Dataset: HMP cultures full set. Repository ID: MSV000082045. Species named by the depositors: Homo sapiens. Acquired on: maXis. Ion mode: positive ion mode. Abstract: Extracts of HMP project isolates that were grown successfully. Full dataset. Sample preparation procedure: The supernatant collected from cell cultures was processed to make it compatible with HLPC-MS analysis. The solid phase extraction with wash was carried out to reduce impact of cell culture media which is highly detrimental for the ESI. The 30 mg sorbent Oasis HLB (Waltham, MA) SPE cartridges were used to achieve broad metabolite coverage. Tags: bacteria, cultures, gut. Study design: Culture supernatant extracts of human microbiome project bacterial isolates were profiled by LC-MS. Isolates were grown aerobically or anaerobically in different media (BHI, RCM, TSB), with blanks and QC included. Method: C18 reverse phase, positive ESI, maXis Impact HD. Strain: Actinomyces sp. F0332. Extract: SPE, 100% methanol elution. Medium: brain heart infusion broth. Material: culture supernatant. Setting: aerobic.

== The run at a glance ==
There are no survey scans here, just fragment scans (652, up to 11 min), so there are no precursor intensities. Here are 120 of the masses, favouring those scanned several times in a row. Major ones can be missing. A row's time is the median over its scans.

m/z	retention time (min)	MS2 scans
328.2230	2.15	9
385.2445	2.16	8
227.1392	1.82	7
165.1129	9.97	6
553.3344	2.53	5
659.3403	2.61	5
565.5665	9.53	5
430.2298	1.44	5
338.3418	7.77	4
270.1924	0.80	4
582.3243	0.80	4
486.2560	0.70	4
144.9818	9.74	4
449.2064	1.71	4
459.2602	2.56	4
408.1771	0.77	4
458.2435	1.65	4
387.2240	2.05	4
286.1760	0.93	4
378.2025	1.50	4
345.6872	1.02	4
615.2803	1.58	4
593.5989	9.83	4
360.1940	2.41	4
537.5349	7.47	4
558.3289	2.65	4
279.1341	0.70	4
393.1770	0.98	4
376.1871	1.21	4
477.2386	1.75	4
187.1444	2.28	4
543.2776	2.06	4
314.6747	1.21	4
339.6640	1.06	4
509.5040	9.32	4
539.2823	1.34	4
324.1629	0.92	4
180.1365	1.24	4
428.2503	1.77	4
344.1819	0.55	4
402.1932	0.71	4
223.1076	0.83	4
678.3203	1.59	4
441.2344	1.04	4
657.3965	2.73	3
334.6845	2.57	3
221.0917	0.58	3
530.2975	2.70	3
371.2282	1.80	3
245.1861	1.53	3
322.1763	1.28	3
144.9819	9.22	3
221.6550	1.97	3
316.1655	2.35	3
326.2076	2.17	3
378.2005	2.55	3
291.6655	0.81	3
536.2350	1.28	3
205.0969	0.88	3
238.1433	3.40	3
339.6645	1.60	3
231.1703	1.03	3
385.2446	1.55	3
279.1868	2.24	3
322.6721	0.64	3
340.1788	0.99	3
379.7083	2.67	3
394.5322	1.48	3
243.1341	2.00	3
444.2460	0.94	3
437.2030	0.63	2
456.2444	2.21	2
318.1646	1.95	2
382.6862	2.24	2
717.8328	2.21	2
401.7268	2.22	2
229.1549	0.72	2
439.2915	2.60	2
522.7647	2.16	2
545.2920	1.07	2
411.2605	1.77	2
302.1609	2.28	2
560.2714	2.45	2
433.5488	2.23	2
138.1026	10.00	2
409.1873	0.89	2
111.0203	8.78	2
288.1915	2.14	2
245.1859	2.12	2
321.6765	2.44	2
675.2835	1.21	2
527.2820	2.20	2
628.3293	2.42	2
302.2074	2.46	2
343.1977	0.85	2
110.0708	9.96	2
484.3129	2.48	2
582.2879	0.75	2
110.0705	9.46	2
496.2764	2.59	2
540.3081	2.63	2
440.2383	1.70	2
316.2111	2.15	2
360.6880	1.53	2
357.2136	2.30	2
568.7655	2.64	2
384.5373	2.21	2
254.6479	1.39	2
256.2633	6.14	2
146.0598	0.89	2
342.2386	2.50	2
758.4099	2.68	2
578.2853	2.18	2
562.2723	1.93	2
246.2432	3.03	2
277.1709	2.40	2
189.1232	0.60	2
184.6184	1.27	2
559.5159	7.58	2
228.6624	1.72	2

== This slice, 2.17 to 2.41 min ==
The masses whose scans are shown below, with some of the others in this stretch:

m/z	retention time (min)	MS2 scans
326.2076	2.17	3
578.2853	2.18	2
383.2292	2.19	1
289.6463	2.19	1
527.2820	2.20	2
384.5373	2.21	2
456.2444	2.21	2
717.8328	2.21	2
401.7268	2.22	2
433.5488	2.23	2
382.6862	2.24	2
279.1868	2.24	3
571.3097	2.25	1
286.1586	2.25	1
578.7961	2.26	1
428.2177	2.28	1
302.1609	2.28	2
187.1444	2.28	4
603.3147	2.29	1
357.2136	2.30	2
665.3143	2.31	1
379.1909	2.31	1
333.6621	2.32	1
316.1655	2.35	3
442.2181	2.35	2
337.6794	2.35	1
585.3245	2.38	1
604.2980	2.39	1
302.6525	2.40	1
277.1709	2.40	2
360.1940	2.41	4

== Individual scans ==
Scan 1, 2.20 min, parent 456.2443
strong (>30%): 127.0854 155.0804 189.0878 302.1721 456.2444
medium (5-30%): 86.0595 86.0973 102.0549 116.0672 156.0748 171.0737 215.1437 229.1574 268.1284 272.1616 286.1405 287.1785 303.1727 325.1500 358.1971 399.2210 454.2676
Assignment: Fragment formulas: 399.2210 C18H31N4O6+, 325.1500 C14H21N4O5+, 189.0878 C7H13N2O4+, 155.0804 C7H11N2O2+, 127.0854 C6H11N2O+, 86.0595 C4H8NO+. Ion C20H34N5O7+, likely [M+H]+ of C20H33N5O7; structure open.

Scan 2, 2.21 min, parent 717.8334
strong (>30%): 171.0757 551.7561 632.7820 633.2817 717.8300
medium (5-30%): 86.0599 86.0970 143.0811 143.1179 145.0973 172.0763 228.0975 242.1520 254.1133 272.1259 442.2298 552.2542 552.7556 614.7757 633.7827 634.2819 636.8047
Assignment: Small ions: 86.0970 C5H12N+, 86.0599 C4H8NO+. No confident formula. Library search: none.

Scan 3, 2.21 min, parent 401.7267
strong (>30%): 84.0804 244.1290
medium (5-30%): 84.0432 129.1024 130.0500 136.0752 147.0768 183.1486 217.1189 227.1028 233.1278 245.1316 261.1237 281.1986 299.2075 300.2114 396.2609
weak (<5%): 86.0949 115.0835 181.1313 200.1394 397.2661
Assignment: Small ions: 130.0500 C5H8NO3+, 129.1024 C6H13N2O+, 84.0804 C5H10N+. Commonly read as 84.0804 (lysine or pipecolate immonium), though other structures fit. No confident formula. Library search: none.

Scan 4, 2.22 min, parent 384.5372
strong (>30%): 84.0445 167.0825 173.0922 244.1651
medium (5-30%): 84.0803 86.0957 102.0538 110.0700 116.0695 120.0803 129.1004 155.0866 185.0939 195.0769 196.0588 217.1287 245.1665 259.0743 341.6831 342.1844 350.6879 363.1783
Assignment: Small ions: 116.0695 C5H10NO2+, 102.0538 C4H8NO2+, 86.0957 C5H12N+, 84.0803 C5H10N+, 84.0445 C4H6NO+. Commonly read as 86.0957 (leucine or isoleucine immonium), 84.0803 (lysine or pipecolate immonium), 84.0445 (glutamate or glutamine fragment), though other structures fit. No confident formula. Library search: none.

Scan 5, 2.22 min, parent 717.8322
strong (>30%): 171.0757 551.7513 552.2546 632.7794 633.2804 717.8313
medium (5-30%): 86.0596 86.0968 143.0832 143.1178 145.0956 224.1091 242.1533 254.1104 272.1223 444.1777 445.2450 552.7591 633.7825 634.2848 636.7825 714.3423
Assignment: Small ions: 145.0956 C6H13N2O2+, 86.0968 C5H12N+, 86.0596 C4H8NO+. No confident formula. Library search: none.

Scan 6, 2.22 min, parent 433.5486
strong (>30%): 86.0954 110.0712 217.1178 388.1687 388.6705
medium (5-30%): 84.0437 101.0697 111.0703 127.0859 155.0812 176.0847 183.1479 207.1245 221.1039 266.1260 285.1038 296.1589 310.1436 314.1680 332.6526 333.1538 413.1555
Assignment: Small ions: 101.0697 C4H9N2O+, 86.0954 C5H12N+, 84.0437 C4H6NO+. Commonly read as 86.0954 (leucine or isoleucine immonium), 84.0437 (glutamate or glutamine fragment), though other structures fit. No confident formula. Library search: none.

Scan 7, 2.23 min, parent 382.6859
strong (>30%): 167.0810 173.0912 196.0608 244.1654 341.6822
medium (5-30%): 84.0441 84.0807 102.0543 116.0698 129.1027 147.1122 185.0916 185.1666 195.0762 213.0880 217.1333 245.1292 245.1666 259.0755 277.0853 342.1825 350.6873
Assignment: Small ions: 129.1027 C6H13N2O+, 116.0698 C5H10NO2+, 102.0543 C4H8NO2+, 84.0807 C5H10N+, 84.0441 C4H6NO+. No confident formula. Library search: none.

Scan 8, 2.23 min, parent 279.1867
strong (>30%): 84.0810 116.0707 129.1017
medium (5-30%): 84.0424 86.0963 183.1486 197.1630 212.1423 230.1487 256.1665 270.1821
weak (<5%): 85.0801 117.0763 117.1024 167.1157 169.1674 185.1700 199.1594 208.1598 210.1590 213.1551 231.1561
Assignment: Ion formula probably C19H23N2+. A better scan would help confirm this. Much of the strong signal is not assigned to this ion.

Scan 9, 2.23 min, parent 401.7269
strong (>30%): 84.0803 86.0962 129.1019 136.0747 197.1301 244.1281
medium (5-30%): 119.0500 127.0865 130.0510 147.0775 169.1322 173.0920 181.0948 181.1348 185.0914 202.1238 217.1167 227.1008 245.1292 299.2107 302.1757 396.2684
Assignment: Small ions: 86.0962 C5H12N+, 84.0803 C5H10N+. Commonly read as 86.0962 (leucine or isoleucine immonium), 84.0803 (lysine or pipecolate immonium), though other structures fit. No confident formula. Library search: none.

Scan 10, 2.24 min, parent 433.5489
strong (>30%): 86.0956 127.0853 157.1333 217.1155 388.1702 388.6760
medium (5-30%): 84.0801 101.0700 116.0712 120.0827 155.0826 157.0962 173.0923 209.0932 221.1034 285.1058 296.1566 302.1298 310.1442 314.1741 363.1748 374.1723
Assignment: Small ions: 116.0712 C5H10NO2+, 101.0700 C4H9N2O+, 86.0956 C5H12N+, 84.0801 C5H10N+. Commonly read as 86.0956 (leucine or isoleucine immonium), 84.0801 (lysine or pipecolate immonium), though other structures fit. No confident formula. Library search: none.

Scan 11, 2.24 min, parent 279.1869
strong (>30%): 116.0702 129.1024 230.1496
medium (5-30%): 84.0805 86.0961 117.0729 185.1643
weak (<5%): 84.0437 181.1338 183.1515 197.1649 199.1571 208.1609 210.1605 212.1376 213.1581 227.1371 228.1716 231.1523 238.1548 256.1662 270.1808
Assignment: Ion formula probably C19H23N2+. A better scan would help confirm this. Much of the strong signal is not assigned to this ion.

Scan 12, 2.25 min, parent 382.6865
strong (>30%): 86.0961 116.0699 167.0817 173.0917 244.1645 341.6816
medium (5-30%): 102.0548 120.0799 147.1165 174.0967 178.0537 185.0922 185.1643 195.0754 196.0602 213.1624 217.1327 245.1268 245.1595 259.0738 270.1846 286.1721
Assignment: Small ions: 147.1165 C11H15+, 120.0799 C8H10N+, 116.0699 C5H10NO2+, 102.0548 C4H8NO2+, 86.0961 C5H12N+. Commonly read as 86.0961 (leucine or isoleucine immonium), though other structures fit. No confident formula. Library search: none.

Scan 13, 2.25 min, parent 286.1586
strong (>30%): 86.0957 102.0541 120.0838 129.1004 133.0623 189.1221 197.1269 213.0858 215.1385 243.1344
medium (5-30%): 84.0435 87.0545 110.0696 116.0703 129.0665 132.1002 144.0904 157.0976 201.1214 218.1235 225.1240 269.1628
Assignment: Small ions: 116.0703 C5H10NO2+, 102.0541 C4H8NO2+, 87.0545 C3H7N2O+, 86.0957 C5H12N+. Commonly read as 86.0957 (leucine or isoleucine immonium), though other structures fit. No confident formula. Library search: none.

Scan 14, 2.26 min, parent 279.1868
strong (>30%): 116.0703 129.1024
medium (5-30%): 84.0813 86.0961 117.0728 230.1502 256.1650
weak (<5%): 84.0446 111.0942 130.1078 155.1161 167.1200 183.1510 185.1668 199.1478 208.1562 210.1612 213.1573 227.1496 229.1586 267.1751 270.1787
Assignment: Ion formula probably C19H23N2+. A better scan would help confirm this. Much of the strong signal is not assigned to this ion.

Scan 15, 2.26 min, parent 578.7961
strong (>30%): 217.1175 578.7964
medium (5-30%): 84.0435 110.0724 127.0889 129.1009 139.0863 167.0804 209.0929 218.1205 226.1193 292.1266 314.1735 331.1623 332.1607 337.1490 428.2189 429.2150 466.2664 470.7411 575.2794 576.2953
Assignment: No confident formula. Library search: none.

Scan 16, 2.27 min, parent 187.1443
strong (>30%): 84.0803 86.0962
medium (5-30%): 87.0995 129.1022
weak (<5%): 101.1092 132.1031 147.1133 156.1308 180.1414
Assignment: Assigned product ions: 86.0962 C5H12N+, 84.0803 C5H10N+. Ion C9H19N2O2+, likely [M+H]+ of C9H18N2O2; structure open. Likely class: Carboxylic acids and derivatives.

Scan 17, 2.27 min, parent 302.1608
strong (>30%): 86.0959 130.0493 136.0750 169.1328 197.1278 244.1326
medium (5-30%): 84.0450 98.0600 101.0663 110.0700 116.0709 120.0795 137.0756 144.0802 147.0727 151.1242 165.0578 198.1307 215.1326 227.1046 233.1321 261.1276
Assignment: Small ions: 144.0802 C10H10N+, 130.0493 C5H8NO3+, 116.0709 C5H10NO2+, 86.0959 C5H12N+, 84.0450 C4H6NO+. Commonly read as 86.0959 (leucine or isoleucine immonium), 84.0450 (glutamate or glutamine fragment), though other structures fit. No confident formula. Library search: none.

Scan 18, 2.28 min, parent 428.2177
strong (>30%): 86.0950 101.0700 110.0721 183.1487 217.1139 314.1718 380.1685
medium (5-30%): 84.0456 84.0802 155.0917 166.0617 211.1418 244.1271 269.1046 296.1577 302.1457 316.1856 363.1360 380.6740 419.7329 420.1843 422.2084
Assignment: Small ions: 101.0700 C4H9N2O+, 86.0950 C5H12N+, 84.0802 C5H10N+. Commonly read as 86.0950 (leucine or isoleucine immonium), 84.0802 (lysine or pipecolate immonium), though other structures fit. No confident formula. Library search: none.

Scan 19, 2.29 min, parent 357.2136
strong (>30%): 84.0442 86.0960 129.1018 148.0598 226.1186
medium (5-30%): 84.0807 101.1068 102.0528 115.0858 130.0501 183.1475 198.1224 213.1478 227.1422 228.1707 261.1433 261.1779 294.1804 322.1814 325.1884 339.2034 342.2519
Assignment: Precursor loses H2O to 339.2034. Peaks explained: 226.1186 C10H16N3O3+, 148.0598 C5H10NO4+, 129.1018 C6H13N2O+, 86.0960 C5H12N+, 84.0807 C5H10N+, 84.0442 C4H6NO+. Ion C16H29N4O5+, likely [M+H]+ of C16H28N4O5; structure open.

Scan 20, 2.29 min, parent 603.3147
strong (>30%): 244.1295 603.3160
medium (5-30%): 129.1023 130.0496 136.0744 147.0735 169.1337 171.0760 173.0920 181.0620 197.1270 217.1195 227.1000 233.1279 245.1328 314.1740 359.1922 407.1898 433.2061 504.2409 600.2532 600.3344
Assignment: Ion C29H43N6O8+, likely [M+H]+ of C29H42N6O8; structure open. A better scan would help confirm this.
Chance of each structure for C29H42N6O8 [M+H]+: CC(C)C(N)C(=O)N1CCCC1C(=O)NC(Cc1ccc(O)cc1)C(=O)N1CCCC1C(=O)NC(CCC(N)=O)C(=O)O (0.28); CC(C)C(NC(=O)C1CCCN1)C(=O)NC(Cc1ccc(O)cc1)C(=O)NC(CCC(N)=O)C(=O)N1CCCC1C(=O)O (in silico) (0.03); none of these (0.69)

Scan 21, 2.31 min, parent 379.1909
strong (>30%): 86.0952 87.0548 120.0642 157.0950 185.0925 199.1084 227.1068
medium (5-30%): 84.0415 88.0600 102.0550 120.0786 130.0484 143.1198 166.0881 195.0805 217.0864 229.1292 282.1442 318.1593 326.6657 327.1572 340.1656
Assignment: Small ions: 120.0642 C4H10NO3+, 102.0550 C4H8NO2+, 87.0548 C3H7N2O+, 86.0952 C5H12N+. Commonly read as 86.0952 (leucine or isoleucine immonium), though other structures fit. No confident formula. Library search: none.

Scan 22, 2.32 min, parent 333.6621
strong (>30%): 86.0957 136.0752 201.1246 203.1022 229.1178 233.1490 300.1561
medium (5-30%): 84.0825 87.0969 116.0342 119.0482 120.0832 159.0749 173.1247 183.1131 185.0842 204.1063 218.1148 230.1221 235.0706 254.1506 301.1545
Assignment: Small ions: 116.0342 C4H6NO3+, 86.0957 C5H12N+. Commonly read as 86.0957 (leucine or isoleucine immonium), though other structures fit. No confident formula. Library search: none.

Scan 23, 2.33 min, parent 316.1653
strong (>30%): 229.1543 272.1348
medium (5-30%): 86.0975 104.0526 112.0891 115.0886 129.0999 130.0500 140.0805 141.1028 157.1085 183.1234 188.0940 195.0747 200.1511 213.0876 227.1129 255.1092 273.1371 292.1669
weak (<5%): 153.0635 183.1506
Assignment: Small ions: 141.1028 C7H13N2O+, 130.0500 C5H8NO3+. No confident formula. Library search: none.

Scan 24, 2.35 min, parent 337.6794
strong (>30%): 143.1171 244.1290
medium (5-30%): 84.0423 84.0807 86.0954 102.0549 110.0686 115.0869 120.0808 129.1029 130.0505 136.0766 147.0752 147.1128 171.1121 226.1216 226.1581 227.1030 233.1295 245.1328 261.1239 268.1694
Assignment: Small ions: 129.1029 C6H13N2O+, 115.0869 C5H11N2O+, 102.0549 C4H8NO2+, 86.0954 C5H12N+, 84.0807 C5H10N+. No confident formula. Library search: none.

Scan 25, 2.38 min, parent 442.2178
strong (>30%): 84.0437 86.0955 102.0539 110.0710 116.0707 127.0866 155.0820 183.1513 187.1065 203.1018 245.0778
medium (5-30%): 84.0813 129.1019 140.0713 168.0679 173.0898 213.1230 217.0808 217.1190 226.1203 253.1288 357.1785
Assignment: Small ions: 140.0713 C7H10NO2+, 116.0707 C5H10NO2+, 102.0539 C4H8NO2+, 86.0955 C5H12N+, 84.0437 C4H6NO+. Commonly read as 86.0955 (leucine or isoleucine immonium), 84.0437 (glutamate or glutamine fragment), though other structures fit. Formula candidates: C20H32N3O8+ 0.15. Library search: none.

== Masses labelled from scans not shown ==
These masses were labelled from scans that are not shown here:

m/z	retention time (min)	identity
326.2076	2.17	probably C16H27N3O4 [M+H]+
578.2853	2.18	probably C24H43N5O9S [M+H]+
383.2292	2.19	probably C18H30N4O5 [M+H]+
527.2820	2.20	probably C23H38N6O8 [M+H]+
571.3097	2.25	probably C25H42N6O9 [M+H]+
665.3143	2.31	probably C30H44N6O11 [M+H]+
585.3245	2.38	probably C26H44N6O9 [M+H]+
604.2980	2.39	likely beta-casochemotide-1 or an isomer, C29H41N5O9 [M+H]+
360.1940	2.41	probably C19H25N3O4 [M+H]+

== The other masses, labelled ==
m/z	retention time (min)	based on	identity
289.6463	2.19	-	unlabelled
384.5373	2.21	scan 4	unlabelled
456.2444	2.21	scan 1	probably C20H33N5O7 [M+H]+
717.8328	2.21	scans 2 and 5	unlabelled
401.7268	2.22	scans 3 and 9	unlabelled
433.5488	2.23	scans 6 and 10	unlabelled
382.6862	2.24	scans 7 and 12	unlabelled
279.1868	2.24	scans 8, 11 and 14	tentatively C19H23N2+ (the spectrum may be mixed)
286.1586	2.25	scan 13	unlabelled
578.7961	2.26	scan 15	unlabelled
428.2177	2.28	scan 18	unlabelled
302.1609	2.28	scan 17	unlabelled
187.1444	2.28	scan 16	probably C9H18N2O2 [M+H]+
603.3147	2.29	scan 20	probably C29H42N6O8 [M+H]+
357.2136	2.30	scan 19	probably C16H28N4O5 [M+H]+
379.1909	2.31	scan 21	unlabelled
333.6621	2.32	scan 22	unlabelled
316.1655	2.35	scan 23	unlabelled
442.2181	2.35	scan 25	unlabelled
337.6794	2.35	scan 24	unlabelled
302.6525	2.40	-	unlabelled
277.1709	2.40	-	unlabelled